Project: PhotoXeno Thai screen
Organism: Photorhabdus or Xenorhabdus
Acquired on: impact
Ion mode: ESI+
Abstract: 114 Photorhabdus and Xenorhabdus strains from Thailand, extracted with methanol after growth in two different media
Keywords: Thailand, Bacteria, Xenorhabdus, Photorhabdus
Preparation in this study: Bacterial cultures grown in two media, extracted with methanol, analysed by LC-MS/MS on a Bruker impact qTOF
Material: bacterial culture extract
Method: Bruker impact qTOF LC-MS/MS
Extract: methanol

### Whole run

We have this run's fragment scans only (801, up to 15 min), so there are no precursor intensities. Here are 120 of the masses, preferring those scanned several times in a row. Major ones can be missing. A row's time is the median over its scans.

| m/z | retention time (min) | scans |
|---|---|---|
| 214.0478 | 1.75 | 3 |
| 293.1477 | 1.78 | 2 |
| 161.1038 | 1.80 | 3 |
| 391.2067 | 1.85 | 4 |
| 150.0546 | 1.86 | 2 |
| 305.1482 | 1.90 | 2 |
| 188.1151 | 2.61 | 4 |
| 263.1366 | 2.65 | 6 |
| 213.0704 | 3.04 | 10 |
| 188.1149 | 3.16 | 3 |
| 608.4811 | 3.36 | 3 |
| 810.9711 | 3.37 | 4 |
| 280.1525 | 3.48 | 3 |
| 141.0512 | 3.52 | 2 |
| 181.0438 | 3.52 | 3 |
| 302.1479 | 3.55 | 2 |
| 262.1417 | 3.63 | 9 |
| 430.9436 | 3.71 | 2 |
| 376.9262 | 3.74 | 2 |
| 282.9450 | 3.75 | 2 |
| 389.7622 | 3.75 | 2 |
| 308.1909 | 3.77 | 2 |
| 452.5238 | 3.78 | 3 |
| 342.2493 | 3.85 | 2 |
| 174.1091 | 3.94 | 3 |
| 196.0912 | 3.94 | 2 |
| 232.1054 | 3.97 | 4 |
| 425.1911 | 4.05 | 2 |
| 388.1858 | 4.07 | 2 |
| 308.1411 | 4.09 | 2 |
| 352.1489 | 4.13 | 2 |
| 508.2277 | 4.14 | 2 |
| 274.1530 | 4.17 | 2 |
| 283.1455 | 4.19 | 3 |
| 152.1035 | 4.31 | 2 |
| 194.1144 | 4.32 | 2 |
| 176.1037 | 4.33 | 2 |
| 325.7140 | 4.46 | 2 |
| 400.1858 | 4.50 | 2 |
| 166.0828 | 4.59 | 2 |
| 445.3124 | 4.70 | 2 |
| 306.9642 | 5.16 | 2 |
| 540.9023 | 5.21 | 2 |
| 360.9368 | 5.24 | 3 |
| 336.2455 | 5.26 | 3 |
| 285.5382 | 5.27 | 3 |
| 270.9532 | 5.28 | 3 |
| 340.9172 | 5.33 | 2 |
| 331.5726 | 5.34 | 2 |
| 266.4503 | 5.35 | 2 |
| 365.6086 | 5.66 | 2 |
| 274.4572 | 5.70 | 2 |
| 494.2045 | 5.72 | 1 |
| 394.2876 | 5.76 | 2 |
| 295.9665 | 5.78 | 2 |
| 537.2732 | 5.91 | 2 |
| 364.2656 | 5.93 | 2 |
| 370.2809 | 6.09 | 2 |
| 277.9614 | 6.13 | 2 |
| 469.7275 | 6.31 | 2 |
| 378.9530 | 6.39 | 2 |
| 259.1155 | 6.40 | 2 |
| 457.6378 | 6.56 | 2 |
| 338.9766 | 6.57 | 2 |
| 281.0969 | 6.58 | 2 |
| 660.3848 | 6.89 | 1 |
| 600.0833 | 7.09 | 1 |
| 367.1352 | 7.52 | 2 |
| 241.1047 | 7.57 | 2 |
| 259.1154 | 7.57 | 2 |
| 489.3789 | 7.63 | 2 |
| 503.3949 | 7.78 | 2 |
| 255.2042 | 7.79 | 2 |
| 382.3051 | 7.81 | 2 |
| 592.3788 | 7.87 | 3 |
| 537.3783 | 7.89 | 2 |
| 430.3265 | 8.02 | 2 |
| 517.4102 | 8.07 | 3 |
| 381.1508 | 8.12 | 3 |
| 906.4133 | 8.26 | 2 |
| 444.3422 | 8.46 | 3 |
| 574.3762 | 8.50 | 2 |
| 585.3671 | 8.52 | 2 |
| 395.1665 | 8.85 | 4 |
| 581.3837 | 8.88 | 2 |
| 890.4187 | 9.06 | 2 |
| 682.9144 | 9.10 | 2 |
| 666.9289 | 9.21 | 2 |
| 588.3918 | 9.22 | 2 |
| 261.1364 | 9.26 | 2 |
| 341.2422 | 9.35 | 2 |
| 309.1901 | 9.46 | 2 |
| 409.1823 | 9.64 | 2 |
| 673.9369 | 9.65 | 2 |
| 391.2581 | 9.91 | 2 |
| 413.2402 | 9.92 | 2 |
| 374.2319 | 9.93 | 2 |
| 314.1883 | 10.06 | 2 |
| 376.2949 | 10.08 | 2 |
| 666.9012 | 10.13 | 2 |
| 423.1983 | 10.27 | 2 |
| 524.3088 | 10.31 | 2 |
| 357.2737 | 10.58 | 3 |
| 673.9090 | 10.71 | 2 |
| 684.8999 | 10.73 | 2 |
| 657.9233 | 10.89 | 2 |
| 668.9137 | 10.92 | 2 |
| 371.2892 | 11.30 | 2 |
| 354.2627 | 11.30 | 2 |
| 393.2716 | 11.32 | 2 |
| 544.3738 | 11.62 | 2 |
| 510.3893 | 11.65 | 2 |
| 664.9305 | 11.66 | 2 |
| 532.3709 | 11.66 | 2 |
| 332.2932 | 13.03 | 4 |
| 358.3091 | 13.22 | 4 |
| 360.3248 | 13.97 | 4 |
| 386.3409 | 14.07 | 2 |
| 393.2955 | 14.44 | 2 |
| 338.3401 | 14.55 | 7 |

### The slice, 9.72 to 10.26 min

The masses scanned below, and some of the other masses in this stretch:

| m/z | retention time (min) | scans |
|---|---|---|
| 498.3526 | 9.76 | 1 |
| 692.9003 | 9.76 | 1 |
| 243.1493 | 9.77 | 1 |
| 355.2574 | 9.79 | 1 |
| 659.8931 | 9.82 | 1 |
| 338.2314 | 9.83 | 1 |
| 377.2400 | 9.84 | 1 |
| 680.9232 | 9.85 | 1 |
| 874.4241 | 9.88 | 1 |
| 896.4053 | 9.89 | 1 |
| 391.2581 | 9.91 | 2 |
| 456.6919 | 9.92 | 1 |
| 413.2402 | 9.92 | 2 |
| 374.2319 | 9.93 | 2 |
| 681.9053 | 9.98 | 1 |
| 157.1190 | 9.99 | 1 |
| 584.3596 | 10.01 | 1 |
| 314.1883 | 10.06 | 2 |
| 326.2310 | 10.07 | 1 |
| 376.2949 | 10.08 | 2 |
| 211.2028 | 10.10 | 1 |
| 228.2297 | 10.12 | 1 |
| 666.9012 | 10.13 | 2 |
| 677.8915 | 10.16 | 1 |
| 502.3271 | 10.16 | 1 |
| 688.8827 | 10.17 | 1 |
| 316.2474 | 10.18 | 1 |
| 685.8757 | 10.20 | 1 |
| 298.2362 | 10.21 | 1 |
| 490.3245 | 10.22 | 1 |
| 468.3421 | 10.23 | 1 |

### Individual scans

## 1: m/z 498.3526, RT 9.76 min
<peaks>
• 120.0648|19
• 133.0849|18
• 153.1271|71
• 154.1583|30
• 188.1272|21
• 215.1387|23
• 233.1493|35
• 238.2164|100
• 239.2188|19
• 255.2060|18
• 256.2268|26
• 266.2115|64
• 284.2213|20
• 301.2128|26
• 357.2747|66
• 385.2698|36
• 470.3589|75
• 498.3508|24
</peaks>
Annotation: Low-mass fragments fit 154.1583 C10H20N+, 133.0849 C6H13O3+, 120.0648 C4H10NO3+. No confident formula. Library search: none.

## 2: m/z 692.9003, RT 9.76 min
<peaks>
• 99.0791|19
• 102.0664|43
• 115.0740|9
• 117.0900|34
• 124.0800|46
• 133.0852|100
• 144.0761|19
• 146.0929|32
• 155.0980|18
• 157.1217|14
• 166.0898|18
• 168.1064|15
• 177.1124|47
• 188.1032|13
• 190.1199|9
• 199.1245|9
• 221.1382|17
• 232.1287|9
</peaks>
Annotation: Low-mass fragments fit 157.1217 C9H17O2+, 133.0852 C6H13O3+, 117.0900 C6H13O2+. No confident formula. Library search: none.

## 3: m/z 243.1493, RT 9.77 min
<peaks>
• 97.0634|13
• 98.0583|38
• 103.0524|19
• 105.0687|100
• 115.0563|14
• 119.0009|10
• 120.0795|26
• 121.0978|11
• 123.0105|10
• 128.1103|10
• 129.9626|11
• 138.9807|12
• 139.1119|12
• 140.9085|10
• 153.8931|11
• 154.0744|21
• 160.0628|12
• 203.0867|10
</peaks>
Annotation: Low-mass fragments fit 120.0795 C8H10N+, 105.0687 C8H9+. No confident formula. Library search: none.

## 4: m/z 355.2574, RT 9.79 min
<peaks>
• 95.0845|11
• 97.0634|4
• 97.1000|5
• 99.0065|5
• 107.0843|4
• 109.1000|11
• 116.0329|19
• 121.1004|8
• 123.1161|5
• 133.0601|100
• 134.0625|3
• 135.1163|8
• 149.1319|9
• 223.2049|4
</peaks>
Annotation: C19H35N2O4+; most likely C19H34N2O4 as [M+H]+. No structure assigned. Estimated probability 0.99. Likely class: Carboxylic acids and derivatives.
Peaks:
  m/z 149.1319 C11H17+
  m/z 135.1163 C10H15+
  m/z 133.0601 C4H9N2O3+
  m/z 123.1161 C9H15+
  m/z 121.1004 C9H13+
  m/z 116.0329 C4H6NO3+
  m/z 109.1000 C8H13+
  m/z 99.0065 C4H3O3+
  m/z 97.1000 C7H13+
  m/z 97.0634 C6H9O+
  m/z 95.0845 C7H11+

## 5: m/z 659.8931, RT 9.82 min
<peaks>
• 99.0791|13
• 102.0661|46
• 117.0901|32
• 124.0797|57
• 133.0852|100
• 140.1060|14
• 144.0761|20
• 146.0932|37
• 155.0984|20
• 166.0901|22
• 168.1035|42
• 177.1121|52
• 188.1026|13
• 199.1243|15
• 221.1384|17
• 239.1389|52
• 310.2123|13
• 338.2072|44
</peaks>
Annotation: Low-mass fragments fit 140.1060 C8H14NO+, 133.0852 C6H13O3+, 117.0901 C6H13O2+. No confident formula. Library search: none.

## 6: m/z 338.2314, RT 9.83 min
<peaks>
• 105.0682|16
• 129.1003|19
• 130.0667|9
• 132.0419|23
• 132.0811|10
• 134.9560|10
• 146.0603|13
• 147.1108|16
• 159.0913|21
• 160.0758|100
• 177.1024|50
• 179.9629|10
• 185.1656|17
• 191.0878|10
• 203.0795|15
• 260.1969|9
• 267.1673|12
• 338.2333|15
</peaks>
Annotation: Tentative composition C19H32NO4+.

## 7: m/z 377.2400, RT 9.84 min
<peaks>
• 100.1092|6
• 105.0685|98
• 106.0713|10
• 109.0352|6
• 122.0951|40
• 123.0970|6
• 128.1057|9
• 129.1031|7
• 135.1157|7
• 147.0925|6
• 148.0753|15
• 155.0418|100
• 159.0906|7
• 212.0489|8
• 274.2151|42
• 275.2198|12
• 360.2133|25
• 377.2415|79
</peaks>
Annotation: Comes out with scan 4, and together they fit one molecule, C19H34N2O4, as [M+H]+ there and [M+Na]+ here. Going by this scan only: Mass differences fit NH3 to 360.2133. Low-mass fragments fit 159.0906 C10H11N2+, 135.1157 C10H15+, 122.0951 C8H12N+, 105.0685 C8H9+. Tentative formulas, best first: C19H34N2NaO4+, score 0.09. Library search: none.

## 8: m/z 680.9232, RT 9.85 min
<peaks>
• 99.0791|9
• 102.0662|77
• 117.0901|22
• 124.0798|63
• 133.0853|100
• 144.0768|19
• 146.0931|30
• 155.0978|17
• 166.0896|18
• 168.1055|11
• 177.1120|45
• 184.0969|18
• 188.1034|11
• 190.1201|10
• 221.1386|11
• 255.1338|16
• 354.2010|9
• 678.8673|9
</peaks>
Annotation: Low-mass fragments fit 133.0853 C6H13O3+, 117.0901 C6H13O2+. No confident formula. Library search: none.

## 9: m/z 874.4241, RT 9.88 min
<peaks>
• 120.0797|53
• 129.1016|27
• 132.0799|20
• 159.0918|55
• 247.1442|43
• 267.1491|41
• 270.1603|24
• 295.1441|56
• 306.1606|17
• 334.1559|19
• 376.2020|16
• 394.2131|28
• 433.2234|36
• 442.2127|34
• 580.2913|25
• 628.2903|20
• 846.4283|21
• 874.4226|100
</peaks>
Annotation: Mass differences fit CO to 846.4283. Low-mass fragments fit 132.0799 C9H10N+, 120.0797 C8H10N+. No confident formula. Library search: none.

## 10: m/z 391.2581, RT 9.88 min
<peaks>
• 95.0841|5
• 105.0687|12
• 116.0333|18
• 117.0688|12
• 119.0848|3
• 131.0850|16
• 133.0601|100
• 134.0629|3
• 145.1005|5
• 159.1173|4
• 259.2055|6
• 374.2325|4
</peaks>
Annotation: Tentative composition C22H35N2O4+. Another ion of the same compound would help confirm this. Estimated probability 0.69.
Peaks:
  m/z 145.1005 C11H13+
  m/z 133.0601 C4H9N2O3+
  m/z 131.0850 C10H11+
  m/z 117.0688 C9H9+
  m/z 116.0333 C4H6NO3+
  m/z 105.0687 C8H9+
  m/z 95.0841 C7H11+

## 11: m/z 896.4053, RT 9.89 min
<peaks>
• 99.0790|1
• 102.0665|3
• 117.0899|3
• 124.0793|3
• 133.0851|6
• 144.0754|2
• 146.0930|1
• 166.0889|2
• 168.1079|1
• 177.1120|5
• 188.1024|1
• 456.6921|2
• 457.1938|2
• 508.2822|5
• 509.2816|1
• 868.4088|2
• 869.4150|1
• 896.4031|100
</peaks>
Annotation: Mass differences fit CO to 868.4088. Low-mass fragments fit 133.0851 C6H13O3+. No confident formula. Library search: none.

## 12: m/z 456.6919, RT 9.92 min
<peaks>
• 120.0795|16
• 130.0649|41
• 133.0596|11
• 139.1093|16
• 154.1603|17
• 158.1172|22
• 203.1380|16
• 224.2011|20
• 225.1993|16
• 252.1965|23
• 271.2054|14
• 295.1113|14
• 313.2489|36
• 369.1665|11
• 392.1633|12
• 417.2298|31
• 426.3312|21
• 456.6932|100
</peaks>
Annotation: Low-mass fragments fit 120.0795 C8H10N+. No confident formula. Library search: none.

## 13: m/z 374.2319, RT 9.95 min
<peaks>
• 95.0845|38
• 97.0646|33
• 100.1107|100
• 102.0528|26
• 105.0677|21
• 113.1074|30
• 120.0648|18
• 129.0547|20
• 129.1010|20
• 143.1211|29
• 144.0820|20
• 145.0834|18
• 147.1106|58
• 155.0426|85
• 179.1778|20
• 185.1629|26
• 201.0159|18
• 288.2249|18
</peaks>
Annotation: Low-mass fragments fit 120.0648 C4H10NO3+, 100.1107 C6H14N+, 97.0646 C6H9O+, 95.0845 C7H11+. No confident formula. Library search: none.

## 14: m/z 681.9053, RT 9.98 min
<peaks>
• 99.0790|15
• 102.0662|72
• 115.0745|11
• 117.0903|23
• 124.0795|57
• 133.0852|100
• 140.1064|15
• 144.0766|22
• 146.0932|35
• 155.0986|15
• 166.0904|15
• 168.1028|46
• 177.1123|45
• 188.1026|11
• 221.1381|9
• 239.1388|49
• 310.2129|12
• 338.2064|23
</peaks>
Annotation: Low-mass fragments fit 140.1064 C8H14NO+, 133.0852 C6H13O3+, 117.0903 C6H13O2+, 115.0745 C6H11O2+. No confident formula. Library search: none.

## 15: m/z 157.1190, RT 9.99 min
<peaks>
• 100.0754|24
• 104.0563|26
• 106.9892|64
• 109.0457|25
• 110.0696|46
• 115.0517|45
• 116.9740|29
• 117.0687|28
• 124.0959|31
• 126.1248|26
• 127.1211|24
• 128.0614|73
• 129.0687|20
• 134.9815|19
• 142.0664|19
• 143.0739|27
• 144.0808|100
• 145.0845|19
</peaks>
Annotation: Low-mass fragments fit 127.1211 C7H15N2+, 110.0696 C5H8N3+, 100.0754 C5H10NO+. No confident formula. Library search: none.

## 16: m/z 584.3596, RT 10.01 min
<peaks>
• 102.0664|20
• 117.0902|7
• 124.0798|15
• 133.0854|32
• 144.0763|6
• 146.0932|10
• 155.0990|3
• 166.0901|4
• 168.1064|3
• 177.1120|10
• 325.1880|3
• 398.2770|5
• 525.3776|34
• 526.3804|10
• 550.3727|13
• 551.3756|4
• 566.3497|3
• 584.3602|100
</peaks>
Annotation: Low-mass fragments fit 133.0854 C6H13O3+, 117.0902 C6H13O2+. No confident formula. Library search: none.

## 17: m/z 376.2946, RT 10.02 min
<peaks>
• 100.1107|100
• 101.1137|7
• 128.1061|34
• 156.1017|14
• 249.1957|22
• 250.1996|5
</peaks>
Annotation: Low-mass fragments fit 128.1061 C7H14NO+, 100.1107 C6H14N+. Tentative formulas, best first: C22H38N3O2+, score 0.22. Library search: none.

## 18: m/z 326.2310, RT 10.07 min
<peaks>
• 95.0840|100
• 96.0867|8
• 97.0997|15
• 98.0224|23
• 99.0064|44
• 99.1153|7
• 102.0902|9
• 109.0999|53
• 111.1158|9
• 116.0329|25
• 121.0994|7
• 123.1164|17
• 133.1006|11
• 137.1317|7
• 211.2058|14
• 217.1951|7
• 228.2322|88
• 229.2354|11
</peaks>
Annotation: C18H32NO4+; most likely C18H31NO4 as [M+H]+. No structure assigned. Estimated probability 0.92.
Possible structures (probability):
  CCCCCCCCCCCCCC(=O)NC(=O)C=CC(=O)O as [M+H]+ (in silico) 8%
  N-Myristoyl Aspartic acid, CCCCCCCCCCCCCC(=O)NC(CC(=O)O)C(=O)O as [M+H-H2O]+ 3%
  other 89%
Peaks:
  m/z 137.1317 C10H17+
  m/z 133.1006 C10H13+
  m/z 123.1164 C9H15+
  m/z 121.0994 C9H13+
  m/z 116.0329 C4H6NO3+
  m/z 111.1158 C8H15+
  m/z 109.0999 C8H13+
  m/z 102.0902 C5H12NO+
  m/z 99.1153 C7H15+
  m/z 99.0064 C4H3O3+
  m/z 98.0224 C4H4NO2+
  m/z 97.0997 C7H13+
  m/z 95.0840 C7H11+

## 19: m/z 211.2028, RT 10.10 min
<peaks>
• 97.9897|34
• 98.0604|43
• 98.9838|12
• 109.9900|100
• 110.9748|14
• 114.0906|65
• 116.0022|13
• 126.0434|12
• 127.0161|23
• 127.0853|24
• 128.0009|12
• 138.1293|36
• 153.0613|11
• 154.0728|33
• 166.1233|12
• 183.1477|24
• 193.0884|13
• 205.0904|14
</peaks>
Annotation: No confident formula. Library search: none.

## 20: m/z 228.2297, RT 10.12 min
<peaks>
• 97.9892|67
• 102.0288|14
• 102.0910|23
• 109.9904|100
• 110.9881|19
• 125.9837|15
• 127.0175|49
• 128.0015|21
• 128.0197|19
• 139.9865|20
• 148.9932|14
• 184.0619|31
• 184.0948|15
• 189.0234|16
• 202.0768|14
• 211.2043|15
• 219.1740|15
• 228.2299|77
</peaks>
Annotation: No confident formula. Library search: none.

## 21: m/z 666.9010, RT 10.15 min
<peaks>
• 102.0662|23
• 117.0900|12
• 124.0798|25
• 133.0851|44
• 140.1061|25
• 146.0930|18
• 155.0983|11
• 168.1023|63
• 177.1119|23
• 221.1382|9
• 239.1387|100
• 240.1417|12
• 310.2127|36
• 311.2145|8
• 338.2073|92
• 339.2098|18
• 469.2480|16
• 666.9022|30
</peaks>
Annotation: Low-mass fragments fit 140.1061 C8H14NO+, 133.0851 C6H13O3+. No confident formula. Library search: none.

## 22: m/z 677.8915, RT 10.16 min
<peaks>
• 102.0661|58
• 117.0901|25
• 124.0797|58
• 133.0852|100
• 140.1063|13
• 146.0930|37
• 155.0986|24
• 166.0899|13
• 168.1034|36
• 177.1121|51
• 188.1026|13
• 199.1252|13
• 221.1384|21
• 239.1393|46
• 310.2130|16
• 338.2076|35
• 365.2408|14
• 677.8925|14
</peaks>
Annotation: Low-mass fragments fit 140.1063 C8H14NO+, 133.0852 C6H13O3+, 117.0901 C6H13O2+. No confident formula. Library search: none.

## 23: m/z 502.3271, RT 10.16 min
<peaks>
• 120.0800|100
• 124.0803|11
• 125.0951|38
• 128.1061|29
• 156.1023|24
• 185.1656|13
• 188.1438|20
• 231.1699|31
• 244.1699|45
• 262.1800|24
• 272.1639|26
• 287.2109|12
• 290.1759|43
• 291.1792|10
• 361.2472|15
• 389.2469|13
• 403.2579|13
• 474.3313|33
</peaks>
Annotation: Mass differences fit CO to 474.3313. Low-mass fragments fit 128.1061 C7H14NO+, 125.0951 C8H13O+, 120.0800 C8H10N+. No confident formula. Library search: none.

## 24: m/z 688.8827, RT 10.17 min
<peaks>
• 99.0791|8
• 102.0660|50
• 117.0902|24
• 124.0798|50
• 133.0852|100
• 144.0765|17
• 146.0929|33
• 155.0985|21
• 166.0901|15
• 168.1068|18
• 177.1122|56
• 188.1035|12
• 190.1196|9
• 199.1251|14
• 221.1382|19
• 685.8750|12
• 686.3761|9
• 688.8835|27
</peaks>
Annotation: Low-mass fragments fit 133.0852 C6H13O3+, 117.0902 C6H13O2+. No confident formula. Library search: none.

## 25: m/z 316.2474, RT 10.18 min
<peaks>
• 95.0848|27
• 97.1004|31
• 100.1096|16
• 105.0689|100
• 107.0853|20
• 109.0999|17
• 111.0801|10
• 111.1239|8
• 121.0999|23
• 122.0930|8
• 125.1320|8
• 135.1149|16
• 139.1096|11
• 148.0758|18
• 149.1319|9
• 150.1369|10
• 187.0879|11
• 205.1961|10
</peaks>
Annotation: Tentative composition C17H34NO4+. Estimated probability 0.54.
Peaks:
  m/z 149.1319 C11H17+
  m/z 139.1096 C9H15O+
  m/z 135.1149 C10H15+
  m/z 125.1320 C9H17+
  m/z 121.0999 C9H13+
  m/z 111.0801 C7H11O+
  m/z 109.0999 C8H13+
  m/z 107.0853 C8H11+
  m/z 105.0689 C8H9+
  m/z 97.1004 C7H13+
  m/z 95.0848 C7H11+

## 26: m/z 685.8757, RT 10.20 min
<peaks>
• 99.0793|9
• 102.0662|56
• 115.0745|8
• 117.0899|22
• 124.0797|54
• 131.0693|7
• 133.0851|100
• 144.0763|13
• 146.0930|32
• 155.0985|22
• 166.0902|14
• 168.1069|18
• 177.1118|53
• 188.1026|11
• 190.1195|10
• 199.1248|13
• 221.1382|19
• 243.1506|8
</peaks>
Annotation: Low-mass fragments fit 133.0851 C6H13O3+, 131.0693 C6H11O3+, 115.0745 C6H11O2+. No confident formula. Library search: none.

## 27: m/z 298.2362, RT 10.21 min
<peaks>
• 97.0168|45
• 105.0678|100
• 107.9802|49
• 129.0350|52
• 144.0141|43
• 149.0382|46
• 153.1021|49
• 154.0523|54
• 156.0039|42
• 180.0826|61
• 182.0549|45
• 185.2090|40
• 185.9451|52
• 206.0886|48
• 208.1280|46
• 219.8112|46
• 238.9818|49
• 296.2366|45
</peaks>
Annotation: Tentative composition C17H32NO3+. Some main peaks are unassigned, so the spectrum may be mixed.

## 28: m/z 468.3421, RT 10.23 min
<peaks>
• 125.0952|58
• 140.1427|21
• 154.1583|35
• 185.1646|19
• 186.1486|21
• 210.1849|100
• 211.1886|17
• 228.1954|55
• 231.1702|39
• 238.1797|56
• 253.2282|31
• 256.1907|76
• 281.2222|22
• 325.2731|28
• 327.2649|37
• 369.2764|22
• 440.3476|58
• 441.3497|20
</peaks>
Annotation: Tentative composition C25H46N3O5+. Another ion of the same compound would help confirm this.

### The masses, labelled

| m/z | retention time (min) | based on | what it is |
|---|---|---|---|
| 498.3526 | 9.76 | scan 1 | not assigned |
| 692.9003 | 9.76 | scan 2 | not assigned |
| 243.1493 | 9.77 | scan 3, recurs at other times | not assigned (perhaps background, or a peak's tail) |
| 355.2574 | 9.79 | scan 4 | probably C19H34N2O4 [M+H]+ |
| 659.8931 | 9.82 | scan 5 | not assigned |
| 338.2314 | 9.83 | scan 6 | tentatively C19H32NO4+ |
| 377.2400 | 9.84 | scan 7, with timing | probably [M+Na]+ of the molecule that gives 355.2574 (C19H34N2O4) |
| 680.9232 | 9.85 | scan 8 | not assigned |
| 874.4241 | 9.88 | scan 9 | not assigned |
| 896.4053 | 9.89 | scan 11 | not assigned |
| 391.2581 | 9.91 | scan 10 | tentatively C22H35N2O4+ |
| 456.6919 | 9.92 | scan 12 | not assigned |
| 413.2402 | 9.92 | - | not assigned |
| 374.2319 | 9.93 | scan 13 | not assigned |
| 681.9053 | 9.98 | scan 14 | not assigned |
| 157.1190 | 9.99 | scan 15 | not assigned |
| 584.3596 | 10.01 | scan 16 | not assigned |
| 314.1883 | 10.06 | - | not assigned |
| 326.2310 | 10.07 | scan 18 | probably C18H31NO4 [M+H]+ |
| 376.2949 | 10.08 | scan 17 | not assigned |
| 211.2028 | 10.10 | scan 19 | not assigned |
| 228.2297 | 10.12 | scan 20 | not assigned |
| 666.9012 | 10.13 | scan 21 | not assigned |
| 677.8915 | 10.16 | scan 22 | not assigned |
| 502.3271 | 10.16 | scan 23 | not assigned |
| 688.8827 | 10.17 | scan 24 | not assigned |
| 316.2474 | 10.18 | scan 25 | tentatively C17H34NO4+ |
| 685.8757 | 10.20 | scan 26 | not assigned |
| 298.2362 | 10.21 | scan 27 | tentatively C17H32NO3+ (the spectrum may be mixed) |
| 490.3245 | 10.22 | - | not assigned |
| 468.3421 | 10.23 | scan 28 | tentatively C25H46N3O5+ |

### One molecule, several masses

- At 9.79 min, 2 masses probably come from one molecule, C19H34N2O4: 355.2574 [M+H]+ and 377.2400 [M+Na]+.